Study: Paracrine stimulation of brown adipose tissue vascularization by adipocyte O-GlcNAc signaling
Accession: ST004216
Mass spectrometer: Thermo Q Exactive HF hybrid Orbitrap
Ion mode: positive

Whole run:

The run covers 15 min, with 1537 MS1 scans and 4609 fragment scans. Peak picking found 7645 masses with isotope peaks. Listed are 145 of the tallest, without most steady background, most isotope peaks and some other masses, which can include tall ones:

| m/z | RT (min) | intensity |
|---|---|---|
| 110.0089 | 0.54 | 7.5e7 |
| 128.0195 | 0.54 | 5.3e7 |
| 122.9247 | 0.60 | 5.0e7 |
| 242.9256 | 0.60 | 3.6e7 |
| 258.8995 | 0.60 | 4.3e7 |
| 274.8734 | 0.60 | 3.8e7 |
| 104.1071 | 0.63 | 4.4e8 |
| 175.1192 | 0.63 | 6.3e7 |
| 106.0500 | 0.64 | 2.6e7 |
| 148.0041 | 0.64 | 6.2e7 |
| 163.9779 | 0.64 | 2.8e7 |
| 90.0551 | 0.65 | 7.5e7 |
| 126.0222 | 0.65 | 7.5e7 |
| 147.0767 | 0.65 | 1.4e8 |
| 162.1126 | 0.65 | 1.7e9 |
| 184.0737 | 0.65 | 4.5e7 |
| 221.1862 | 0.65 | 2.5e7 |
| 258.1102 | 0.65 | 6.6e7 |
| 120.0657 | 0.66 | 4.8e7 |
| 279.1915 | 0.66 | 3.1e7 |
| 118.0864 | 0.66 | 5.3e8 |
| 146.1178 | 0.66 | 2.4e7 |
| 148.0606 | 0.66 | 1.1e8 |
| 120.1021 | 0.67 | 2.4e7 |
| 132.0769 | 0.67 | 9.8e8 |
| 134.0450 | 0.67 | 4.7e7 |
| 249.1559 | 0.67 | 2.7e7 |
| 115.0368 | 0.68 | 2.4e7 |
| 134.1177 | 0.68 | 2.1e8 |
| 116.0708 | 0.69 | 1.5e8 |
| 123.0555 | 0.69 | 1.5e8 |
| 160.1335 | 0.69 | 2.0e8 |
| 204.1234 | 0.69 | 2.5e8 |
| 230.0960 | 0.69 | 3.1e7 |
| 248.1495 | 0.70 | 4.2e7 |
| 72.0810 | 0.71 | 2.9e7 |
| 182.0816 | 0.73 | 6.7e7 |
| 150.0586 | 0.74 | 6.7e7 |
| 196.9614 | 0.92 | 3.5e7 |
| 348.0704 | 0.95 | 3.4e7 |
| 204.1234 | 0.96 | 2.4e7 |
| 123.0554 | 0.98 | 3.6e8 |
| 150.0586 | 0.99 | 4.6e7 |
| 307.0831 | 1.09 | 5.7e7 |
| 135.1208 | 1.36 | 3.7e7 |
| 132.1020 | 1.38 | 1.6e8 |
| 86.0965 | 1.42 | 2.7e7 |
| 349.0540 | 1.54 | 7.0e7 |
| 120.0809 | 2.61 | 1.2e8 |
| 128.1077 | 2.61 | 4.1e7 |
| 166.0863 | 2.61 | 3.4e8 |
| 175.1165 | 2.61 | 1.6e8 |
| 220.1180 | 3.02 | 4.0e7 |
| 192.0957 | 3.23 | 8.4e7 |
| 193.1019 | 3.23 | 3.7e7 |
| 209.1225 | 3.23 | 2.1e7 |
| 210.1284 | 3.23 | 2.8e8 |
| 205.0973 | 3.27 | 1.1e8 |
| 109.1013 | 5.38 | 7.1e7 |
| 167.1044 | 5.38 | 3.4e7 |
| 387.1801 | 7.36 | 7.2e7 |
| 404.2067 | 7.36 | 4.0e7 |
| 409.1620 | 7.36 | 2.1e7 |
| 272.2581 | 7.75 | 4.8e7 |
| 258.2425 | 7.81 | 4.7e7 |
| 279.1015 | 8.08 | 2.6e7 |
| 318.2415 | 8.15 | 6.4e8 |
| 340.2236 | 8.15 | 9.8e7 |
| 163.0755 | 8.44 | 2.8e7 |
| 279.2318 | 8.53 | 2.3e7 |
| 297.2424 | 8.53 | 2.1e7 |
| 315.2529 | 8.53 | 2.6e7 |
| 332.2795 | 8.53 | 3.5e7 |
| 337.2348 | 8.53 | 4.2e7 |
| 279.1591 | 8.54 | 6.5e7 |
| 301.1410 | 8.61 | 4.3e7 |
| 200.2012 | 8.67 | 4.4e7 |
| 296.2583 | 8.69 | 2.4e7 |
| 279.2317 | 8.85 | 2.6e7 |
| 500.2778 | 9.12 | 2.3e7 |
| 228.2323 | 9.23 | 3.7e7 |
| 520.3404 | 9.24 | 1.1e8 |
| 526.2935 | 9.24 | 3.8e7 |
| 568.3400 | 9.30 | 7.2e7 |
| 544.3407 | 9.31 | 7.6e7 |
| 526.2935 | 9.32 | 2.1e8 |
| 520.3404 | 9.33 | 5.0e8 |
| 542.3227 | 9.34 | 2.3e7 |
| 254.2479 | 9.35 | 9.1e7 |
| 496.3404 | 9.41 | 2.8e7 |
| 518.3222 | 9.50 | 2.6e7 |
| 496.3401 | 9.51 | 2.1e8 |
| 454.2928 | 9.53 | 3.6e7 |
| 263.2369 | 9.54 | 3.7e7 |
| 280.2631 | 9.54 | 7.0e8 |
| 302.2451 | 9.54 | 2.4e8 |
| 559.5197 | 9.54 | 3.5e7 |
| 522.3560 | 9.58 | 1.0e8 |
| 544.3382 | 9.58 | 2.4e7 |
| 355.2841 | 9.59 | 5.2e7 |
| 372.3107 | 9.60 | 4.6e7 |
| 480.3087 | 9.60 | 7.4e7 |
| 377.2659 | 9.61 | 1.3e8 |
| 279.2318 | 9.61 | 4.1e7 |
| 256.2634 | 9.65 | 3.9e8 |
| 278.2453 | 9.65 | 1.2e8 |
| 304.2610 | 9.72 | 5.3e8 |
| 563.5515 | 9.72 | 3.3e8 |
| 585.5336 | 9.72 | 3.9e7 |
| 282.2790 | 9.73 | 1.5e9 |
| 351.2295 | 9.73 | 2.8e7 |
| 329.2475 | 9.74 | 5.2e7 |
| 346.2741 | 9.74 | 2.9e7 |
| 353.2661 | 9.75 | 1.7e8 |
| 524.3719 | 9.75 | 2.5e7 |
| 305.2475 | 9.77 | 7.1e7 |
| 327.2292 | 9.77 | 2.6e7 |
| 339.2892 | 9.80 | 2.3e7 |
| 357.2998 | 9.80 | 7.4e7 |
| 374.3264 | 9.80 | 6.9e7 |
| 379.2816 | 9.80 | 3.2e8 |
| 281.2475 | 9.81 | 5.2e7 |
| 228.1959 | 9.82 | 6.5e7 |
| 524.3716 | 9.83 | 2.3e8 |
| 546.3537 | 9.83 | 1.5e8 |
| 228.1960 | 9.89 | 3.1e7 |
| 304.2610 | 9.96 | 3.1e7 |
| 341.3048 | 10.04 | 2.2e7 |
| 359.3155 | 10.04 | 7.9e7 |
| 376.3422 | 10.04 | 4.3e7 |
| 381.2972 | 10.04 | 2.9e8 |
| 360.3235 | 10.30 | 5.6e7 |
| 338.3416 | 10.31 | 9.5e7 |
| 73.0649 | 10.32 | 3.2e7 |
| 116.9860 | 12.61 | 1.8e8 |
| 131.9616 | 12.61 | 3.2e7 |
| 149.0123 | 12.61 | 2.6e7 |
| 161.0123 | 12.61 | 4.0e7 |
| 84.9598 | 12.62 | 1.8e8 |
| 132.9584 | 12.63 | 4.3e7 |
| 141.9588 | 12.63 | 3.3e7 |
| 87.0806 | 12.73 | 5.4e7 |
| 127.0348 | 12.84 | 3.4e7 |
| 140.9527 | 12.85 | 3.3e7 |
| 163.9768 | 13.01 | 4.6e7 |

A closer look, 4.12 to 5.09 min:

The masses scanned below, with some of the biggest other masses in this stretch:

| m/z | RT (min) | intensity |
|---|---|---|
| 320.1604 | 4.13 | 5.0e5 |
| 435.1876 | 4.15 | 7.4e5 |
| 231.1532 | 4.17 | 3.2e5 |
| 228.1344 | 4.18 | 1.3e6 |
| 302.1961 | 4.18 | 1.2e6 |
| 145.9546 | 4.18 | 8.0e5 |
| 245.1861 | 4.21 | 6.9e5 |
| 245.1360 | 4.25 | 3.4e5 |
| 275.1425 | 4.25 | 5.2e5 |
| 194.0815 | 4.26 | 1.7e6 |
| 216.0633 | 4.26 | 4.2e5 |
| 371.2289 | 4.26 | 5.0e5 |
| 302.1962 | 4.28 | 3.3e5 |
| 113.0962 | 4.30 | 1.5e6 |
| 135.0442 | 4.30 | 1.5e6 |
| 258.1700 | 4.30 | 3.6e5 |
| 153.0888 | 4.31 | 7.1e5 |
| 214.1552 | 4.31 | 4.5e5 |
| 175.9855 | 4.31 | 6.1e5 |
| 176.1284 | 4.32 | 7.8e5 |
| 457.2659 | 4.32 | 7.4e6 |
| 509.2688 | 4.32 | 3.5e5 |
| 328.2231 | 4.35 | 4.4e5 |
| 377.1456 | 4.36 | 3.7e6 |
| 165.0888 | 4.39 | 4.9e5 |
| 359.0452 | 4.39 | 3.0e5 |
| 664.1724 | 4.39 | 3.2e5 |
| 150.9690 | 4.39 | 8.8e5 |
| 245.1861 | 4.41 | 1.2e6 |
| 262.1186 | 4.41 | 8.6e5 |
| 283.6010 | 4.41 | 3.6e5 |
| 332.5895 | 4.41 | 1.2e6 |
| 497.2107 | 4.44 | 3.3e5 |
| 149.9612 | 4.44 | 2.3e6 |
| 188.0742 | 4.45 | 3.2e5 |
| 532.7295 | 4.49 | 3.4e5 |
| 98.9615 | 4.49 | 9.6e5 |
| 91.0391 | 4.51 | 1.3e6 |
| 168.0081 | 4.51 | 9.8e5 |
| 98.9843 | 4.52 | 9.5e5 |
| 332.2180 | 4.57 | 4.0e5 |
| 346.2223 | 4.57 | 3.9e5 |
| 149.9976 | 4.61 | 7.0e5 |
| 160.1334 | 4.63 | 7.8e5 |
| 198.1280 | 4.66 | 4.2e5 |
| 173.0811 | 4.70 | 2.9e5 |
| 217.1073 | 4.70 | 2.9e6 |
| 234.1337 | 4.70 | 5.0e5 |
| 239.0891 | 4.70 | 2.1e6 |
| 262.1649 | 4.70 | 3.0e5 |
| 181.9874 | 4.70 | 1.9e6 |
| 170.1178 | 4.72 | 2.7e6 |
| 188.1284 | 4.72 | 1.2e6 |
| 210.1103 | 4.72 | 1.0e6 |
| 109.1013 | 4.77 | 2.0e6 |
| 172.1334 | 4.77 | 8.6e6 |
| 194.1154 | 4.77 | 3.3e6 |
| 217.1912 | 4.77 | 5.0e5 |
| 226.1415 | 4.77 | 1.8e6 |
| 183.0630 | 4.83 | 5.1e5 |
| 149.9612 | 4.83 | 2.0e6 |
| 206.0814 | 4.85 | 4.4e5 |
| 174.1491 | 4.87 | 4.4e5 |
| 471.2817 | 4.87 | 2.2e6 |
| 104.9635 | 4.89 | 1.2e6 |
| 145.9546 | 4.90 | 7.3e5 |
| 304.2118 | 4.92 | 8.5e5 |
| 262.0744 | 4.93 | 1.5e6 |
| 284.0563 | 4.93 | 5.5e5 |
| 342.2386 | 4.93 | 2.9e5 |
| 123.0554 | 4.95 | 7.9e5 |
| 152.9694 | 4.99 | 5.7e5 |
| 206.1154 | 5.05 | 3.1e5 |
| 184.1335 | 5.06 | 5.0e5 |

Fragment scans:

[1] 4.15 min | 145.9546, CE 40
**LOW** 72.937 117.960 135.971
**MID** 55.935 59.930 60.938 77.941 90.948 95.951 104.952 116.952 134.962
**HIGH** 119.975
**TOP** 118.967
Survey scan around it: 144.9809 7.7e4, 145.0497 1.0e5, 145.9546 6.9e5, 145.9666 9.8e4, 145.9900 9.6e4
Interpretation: Likely inorganic or metal-containing ion.

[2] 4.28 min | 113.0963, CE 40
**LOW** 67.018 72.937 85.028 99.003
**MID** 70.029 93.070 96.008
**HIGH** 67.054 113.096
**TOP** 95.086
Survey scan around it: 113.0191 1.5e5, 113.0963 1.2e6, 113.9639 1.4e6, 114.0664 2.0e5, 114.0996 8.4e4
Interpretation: Ion C7H13O+, likely [M+H]+ of C7H12O; structure open. Class: Organooxygen compounds.
Fragment ions: m/z 67.054 C5H7+ (C2H6O lost); m/z 95.086 C7H11+ (H2O lost); m/z 113.096 precursor
Candidates for C7H12O [M+H]+, with the chance of each: 2-methylcyclohexanone, CC1CCCCC1=O: 0.49; not listed: 0.51

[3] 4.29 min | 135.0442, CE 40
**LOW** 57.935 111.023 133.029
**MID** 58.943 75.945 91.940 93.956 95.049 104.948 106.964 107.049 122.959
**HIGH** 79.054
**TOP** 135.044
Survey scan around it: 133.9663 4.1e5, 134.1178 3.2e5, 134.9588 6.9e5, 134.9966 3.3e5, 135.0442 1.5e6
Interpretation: Best ion formula, uncertain: C8H7O2+. Possibly formed in the source.

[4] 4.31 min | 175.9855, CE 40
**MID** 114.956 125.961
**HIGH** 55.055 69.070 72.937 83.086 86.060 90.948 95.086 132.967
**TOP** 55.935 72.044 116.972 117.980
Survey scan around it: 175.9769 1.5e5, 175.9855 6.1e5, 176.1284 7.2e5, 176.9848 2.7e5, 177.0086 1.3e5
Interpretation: Likely inorganic or metal-containing ion. A better scan would help confirm this. The spectrum may be mixed.

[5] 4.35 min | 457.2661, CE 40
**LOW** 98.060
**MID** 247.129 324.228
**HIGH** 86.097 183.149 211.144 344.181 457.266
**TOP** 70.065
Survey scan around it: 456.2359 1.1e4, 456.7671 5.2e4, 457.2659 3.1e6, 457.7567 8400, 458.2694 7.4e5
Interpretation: Ion C21H37N4O7+, likely [M+H]+ of C21H36N4O7; structure open.
Fragment ions: m/z 70.065 C4H8N+; m/z 86.097 C5H12N+; m/z 183.149 C10H19N2O+; m/z 211.144 C11H19N2O2+; m/z 247.129 C10H19N2O5+; m/z 324.228 C17H30N3O3+; m/z 344.181 C15H26N3O6+; m/z 457.266 precursor

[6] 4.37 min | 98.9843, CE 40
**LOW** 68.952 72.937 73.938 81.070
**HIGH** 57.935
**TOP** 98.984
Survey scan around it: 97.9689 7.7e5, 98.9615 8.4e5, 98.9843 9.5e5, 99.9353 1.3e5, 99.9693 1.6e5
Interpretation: Likely inorganic or metal-containing ion. The spectrum may be mixed.

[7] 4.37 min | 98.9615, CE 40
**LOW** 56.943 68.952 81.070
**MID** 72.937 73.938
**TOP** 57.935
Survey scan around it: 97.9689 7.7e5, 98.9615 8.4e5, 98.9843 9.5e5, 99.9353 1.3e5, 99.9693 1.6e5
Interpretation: Likely inorganic or metal-containing ion. The spectrum may be mixed.

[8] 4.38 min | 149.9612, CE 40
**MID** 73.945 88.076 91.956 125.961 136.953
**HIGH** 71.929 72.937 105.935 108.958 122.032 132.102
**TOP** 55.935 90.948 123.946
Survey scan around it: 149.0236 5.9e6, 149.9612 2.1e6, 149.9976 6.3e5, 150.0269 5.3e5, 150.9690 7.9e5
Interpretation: Likely inorganic or metal-containing ion.

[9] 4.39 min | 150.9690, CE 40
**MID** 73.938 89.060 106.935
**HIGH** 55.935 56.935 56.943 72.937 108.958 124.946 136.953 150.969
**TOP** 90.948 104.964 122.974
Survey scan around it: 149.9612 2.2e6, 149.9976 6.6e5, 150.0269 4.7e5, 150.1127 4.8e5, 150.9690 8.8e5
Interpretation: Likely inorganic or metal-containing ion.

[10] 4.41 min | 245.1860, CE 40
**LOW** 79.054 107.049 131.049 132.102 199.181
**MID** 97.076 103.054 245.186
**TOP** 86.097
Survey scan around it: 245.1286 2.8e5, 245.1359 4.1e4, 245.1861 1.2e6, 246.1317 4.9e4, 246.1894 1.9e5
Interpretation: [M+H]+ of C12H24N2O3; a weak lead is Leucylleucine, CC(C)CC(N)C(=O)NC(CC(C)C)C(=O)O or something close to it. Class: Carboxylic acids and derivatives.
Fragment ions: m/z 86.097 C5H12N+; m/z 97.076 C5H9N2+; m/z 103.054 C8H7+; m/z 245.186 precursor

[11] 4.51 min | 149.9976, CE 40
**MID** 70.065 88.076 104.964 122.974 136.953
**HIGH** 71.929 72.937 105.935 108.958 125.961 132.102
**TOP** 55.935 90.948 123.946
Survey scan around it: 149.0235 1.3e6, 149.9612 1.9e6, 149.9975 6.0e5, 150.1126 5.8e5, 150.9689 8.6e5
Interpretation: Likely inorganic or metal-containing ion. The spectrum may be mixed.

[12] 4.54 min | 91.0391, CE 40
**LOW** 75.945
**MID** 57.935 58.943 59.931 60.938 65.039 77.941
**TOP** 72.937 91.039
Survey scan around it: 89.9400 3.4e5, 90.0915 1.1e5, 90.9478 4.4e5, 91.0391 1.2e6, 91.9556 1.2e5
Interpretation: Ion C3H7O3+, likely [M+H]+ of C3H6O3; structure open.

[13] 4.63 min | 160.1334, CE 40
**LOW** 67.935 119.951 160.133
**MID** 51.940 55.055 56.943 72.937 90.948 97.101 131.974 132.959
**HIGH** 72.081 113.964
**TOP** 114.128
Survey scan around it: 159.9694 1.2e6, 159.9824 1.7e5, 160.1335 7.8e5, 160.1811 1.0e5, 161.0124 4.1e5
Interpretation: The ion is C8H18NO2+. Class: Carboxylic acids and derivatives.
Fragment ions: m/z 55.055 C4H7+; m/z 72.081 C4H10N+ (C4H8O2 lost); m/z 97.101 C7H13+ (CH5NO2 lost); m/z 114.128 C7H16N+ (CH2O2 lost); m/z 160.133 precursor

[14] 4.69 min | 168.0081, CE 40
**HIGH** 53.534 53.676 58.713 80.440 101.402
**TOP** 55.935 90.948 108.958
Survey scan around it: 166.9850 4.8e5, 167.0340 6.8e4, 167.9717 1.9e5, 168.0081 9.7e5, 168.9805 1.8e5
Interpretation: Probably not a sample metabolite as such: iron adduct ion, FeC3H12O4+.

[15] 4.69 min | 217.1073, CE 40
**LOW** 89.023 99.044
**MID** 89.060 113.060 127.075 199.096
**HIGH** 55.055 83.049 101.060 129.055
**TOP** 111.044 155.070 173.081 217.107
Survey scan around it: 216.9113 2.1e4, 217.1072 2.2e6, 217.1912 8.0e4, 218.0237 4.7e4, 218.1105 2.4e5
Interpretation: Tentatively Lactone G (AA-DEG), O=C1CCCCC(=O)OCCOCCO1 (C10H16O5, [M+H]+).
Fragment ions: m/z 55.055 C4H7+; m/z 83.049 C5H7O+; m/z 89.060 C4H9O2+; m/z 101.060 C5H9O2+; m/z 111.044 C6H7O2+; m/z 113.060 C6H9O2+; m/z 127.075 C7H11O2+ (C3H6O3 lost); m/z 129.055 C6H9O3+ (C4H8O2 lost); m/z 155.070 C8H11O3+ (C2H6O2 lost); m/z 173.081 C8H13O4+ (C2H4O lost); m/z 199.096 C10H15O4+ (H2O lost); m/z 217.107 precursor
Candidates for C10H16O5 [M+H]+, with the chance of each: Lactone G (AA-DEG), O=C1CCCCC(=O)OCCOCCO1: 0.62; not listed: 0.38

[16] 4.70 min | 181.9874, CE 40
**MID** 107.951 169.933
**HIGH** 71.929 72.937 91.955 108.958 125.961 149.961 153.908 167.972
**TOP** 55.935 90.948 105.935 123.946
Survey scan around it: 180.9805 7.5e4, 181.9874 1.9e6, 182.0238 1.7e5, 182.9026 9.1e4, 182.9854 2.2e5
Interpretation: Likely inorganic or metal-containing ion.

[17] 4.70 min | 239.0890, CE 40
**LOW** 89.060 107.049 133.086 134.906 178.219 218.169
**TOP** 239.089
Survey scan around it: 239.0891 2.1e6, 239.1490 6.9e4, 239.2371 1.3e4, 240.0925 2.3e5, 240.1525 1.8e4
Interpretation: Comes out with scan 15, and the two masses fit one molecule, C10H16O5, as [M+H]+ there and [M+Na]+ here. Tentatively Lactone G (AA-DEG), O=C1CCCCC(=O)OCCOCCO1 (C10H16O5, [M+Na]+). Another ion of the same compound would help confirm this.
Fragment ions: m/z 89.060 C4H9O2+; m/z 107.049 C7H7O+; m/z 133.086 C6H13O3+; m/z 239.089 precursor

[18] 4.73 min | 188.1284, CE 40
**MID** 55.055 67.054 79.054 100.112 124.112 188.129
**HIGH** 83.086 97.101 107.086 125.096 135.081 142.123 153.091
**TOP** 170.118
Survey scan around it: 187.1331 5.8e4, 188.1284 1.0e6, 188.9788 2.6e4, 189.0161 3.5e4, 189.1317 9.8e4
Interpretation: Tentatively 9-amino-9-oxononanoic acid, NC(=O)CCCCCCCC(=O)O (C9H17NO3, [M+H]+). Class: Fatty Acyls.
Fragment ions: m/z 55.055 C4H7+; m/z 67.054 C5H7+; m/z 79.054 C6H7+; m/z 83.086 C6H11+; m/z 97.101 C7H13+ (C2H5NO3 lost); m/z 100.112 C6H14N+ (C3H4O3 lost); m/z 107.086 C8H11+; m/z 124.112 C8H14N+ (CH2O2 + H2O lost); m/z 125.096 C8H13O+ (CH5NO2 lost); m/z 135.081 C9H11O+ (2 H2O + NH3 lost); m/z 142.123 C8H16NO+ (CH2O2 lost); m/z 153.091 C9H13O2+ (H2O + NH3 lost); m/z 170.118 C9H16NO2+ (H2O lost); m/z 188.129 precursor
Candidates for C9H17NO3 [M+H]+, with the chance of each: 9-amino-9-oxononanoic acid, NC(=O)CCCCCCCC(=O)O: 0.52; 8-amino-7-oxononanoic acid, CC(N)C(=O)CCCCCC(=O)O: 0.07; 8-amino-2-methyl-8-oxooctanoic acid, CC(CCCCCC(N)=O)C(=O)O: 0.05; not listed: 0.36

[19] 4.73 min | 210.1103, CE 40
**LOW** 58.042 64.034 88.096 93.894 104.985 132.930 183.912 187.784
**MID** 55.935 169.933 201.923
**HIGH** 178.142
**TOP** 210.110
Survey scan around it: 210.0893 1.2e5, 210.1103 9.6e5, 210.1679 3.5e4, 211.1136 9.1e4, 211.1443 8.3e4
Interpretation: Comes out with scan 18, and the two masses fit one molecule, C9H17NO3, as [M+H]+ there and [M+Na]+ here. The ion is then C9H17NNaO3+.

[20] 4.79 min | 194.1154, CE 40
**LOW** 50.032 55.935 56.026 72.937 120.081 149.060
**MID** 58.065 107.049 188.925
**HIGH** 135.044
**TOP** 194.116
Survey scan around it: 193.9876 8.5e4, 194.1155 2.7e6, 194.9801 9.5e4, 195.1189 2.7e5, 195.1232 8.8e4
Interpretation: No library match. No confident formula.

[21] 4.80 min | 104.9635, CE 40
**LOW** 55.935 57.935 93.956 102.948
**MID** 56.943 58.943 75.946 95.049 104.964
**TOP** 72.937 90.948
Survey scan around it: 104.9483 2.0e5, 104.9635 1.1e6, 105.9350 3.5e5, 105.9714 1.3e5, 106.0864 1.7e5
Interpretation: Likely inorganic or metal-containing ion.

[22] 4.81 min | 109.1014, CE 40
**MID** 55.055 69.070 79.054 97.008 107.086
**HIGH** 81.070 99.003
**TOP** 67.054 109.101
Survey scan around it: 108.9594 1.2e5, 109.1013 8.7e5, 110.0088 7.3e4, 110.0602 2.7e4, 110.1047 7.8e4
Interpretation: The ion is C8H13+.
Fragment ions: m/z 55.055 C4H7+ (C4H6 lost); m/z 67.054 C5H7+ (C3H6 lost); m/z 69.070 C5H9+ (C3H4 lost); m/z 79.054 C6H7+ (C2H6 lost); m/z 81.070 C6H9+ (C2H4 lost); m/z 109.101 precursor

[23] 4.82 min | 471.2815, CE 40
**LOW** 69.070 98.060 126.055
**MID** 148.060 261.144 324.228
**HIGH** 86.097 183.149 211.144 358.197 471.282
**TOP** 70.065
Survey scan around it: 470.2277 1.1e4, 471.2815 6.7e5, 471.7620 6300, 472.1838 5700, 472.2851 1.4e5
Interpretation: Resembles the [M+H]+ spectrum of diprotin A (CCC(C)C(N)C(=O)N1CCCC1C(=O)NC(C(=O)O)C(C)CC, m/z 342.2387); the precursor differs by +C5H7NO3. That gives C22H38N4O7 ([M+H]+). Likely change: a glutamyl residue added. The link is tentative.
Fragment ions: m/z 69.070 C5H9+; m/z 70.065 C4H8N+; m/z 86.097 C5H12N+; m/z 98.060 C5H8NO+; m/z 126.055 C6H8NO2+; m/z 183.149 C10H19N2O+; m/z 211.144 C11H19N2O2+; m/z 261.144 C11H21N2O5+; m/z 358.197 C16H28N3O6+; m/z 471.282 precursor

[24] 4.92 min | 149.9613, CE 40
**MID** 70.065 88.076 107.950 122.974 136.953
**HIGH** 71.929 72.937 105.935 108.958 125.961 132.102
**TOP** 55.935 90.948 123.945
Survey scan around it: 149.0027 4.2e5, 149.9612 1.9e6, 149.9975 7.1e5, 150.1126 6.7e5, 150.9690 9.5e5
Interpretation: Likely inorganic or metal-containing ion.

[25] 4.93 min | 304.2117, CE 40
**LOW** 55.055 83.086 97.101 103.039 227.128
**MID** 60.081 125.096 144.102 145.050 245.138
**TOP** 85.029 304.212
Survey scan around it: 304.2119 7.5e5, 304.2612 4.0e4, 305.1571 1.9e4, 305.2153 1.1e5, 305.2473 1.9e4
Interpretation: CAR 8:0;O, C15H29NO5, [M+H]+; acylcarnitine by its class-specific fragments.
Fragment ions: m/z 60.081 C3H10N+; m/z 85.029 C4H5O2+; m/z 125.096 C8H13O+; m/z 144.102 C7H14NO2+; m/z 145.050 C6H9O4+; m/z 245.138 C12H21O5+ (C3H9N lost); m/z 304.212 precursor

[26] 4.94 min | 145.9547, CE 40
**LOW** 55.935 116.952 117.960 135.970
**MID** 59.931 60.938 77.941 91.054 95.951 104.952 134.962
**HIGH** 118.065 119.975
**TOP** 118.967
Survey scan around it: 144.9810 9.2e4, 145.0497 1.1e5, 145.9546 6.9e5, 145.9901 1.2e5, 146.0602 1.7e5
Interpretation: Likely inorganic or metal-containing ion.

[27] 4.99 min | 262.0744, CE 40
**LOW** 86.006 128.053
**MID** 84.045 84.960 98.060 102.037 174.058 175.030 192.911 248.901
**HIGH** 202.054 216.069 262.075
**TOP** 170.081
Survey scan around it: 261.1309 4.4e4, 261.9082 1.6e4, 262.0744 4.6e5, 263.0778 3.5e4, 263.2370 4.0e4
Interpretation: Best ion formula, uncertain: C10H16NO5S+.
Fragment ions: m/z 84.045 C4H6NO+; m/z 98.060 C5H8NO+; m/z 102.037 C4H8NS+; m/z 170.081 C8H12NO3+ (C2H4O2S lost); m/z 174.058 C7H12NO2S+ (C3H4O3 lost); m/z 202.054 C8H12NO3S+ (C2H4O2 lost); m/z 216.069 C9H14NO3S+ (CH2O2 lost); m/z 262.075 precursor

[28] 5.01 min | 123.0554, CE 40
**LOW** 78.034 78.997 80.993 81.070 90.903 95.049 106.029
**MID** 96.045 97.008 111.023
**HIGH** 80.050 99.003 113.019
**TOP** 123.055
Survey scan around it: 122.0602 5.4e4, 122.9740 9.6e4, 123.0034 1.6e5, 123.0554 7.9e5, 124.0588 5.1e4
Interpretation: [M+H]+ of C6H6N2O, probably Nicotinamide, NC(=O)c1cccnc1.

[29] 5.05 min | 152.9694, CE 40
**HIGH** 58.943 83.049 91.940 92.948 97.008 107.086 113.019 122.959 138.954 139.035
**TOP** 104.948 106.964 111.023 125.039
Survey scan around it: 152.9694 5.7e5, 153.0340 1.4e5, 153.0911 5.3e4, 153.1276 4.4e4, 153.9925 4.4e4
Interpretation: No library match. No confident formula. Neutral losses: CH2O to 122.959, CH2O2 to 106.964, C2H4O2 to 92.948.

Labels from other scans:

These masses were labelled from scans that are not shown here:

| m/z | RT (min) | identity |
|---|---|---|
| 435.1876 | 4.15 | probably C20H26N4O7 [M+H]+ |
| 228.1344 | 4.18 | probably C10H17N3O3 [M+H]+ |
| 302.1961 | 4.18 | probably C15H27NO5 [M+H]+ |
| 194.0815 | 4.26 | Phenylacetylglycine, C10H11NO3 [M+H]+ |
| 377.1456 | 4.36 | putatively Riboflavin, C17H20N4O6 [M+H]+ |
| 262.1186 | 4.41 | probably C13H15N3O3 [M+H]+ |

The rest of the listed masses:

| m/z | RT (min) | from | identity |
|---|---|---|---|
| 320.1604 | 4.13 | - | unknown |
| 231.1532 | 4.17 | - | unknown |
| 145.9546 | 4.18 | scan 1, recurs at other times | probably an inorganic or metal-containing ion (perhaps background, or a peak's tail) |
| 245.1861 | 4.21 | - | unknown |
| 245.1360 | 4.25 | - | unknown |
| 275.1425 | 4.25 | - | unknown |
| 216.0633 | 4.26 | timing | probably [M+Na]+ of the molecule that gives 194.0815 (Phenylacetylglycine) |
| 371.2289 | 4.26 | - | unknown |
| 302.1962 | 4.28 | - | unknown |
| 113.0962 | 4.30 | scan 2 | probably C7H12O [M+H]+ |
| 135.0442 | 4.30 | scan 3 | tentatively C8H7O2+ |
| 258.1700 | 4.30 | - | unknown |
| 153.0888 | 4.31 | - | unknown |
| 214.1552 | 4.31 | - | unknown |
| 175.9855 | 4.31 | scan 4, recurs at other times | probably an inorganic or metal-containing ion (perhaps background, or a peak's tail) |
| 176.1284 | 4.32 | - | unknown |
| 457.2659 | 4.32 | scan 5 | probably C21H36N4O7 [M+H]+ |
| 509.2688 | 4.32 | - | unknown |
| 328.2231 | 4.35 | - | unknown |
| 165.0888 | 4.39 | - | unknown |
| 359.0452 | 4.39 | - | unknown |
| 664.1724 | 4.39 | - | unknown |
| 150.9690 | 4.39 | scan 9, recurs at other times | probably an inorganic or metal-containing ion (perhaps background, or a peak's tail) |
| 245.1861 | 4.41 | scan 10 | tentatively Leucylleucine or an isomer, C12H24N2O3 [M+H]+ |
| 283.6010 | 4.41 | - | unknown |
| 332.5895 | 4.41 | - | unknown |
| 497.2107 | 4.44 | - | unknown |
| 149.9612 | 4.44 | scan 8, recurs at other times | probably an inorganic or metal-containing ion (perhaps background, or a peak's tail) |
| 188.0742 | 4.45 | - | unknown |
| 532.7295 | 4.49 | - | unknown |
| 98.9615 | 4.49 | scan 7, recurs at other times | probably an inorganic or metal-containing ion (perhaps background, or a peak's tail) |
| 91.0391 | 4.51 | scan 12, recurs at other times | probably C3H6O3 [M+H]+ (perhaps background, or a peak's tail) |
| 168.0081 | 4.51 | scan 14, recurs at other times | probably an iron adduct ion (perhaps background, or a peak's tail) |
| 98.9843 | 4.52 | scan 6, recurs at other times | probably an inorganic or metal-containing ion (perhaps background, or a peak's tail) |
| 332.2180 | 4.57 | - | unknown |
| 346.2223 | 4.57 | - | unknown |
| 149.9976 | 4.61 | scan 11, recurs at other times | probably an inorganic or metal-containing ion (perhaps background, or a peak's tail) |
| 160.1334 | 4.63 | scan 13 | C8H18NO2+ |
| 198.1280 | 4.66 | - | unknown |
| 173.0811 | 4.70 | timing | probably an in-source fragment of the molecule that gives 217.1073 (tentatively Lactone G (AA-DEG)), usually a lab contaminant |
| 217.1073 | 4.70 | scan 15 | tentatively Lactone G (AA-DEG), C10H16O5 [M+H]+, usually a lab contaminant |
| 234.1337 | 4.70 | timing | probably [M+NH4]+ of the molecule that gives 217.1073 (tentatively Lactone G (AA-DEG)), usually a lab contaminant |
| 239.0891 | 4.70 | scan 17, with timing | probably [M+Na]+ of the molecule that gives 217.1073 (tentatively Lactone G (AA-DEG)), usually a lab contaminant |
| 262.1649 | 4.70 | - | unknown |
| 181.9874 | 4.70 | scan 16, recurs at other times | probably an inorganic or metal-containing ion (perhaps background, or a peak's tail) |
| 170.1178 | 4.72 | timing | probably [M+H-H2O]+ of the molecule that gives 188.1284 (tentatively 9-amino-9-oxononanoic acid) |
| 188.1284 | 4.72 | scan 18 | tentatively 9-amino-9-oxononanoic acid, C9H17NO3 [M+H]+ |
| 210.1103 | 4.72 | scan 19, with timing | probably [M+Na]+ of the molecule that gives 188.1284 (tentatively 9-amino-9-oxononanoic acid) |
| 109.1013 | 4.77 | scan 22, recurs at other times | C8H13+ (perhaps background, or a peak's tail) |
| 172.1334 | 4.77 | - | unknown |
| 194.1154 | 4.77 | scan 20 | unknown |
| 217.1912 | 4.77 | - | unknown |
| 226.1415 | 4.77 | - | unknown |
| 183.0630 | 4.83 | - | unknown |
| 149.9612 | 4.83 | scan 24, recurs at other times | probably an inorganic or metal-containing ion (perhaps background, or a peak's tail) |
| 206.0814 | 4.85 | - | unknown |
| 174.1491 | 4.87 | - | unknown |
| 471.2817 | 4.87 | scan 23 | probably C22H38N4O7 [M+H]+ |
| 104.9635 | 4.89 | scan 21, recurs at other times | probably an inorganic or metal-containing ion (perhaps background, or a peak's tail) |
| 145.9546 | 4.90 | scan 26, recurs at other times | probably an inorganic or metal-containing ion (perhaps background, or a peak's tail) |
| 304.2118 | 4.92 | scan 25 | CAR 8:0;O, C15H29NO5 [M+H]+ |
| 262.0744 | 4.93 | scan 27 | tentatively C10H16NO5S+ |
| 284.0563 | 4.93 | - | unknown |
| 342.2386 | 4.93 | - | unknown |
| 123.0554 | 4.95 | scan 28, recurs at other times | likely Nicotinamide, C6H6N2O [M+H]+ (perhaps background, or a peak's tail) |
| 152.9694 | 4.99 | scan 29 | unknown |
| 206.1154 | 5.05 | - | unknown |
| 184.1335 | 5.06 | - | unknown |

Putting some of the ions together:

- At 4.26 min, 2 masses probably come from one molecule, Phenylacetylglycine (C10H11NO3): 194.0815 [M+H]+ and 216.0633 [M+Na]+.
- At 4.70 min, 4 masses probably come from one molecule, tentatively Lactone G (AA-DEG) (C10H16O5), usually a lab contaminant: 217.1073 [M+H]+, 239.0891 [M+Na]+, 234.1337 [M+NH4]+ and 173.0811 fragment.
- At 4.72 min, 3 masses probably come from one molecule, tentatively 9-amino-9-oxononanoic acid (C9H17NO3): 188.1284 [M+H]+, 210.1103 [M+Na]+ and 170.1178 [M+H-H2O]+.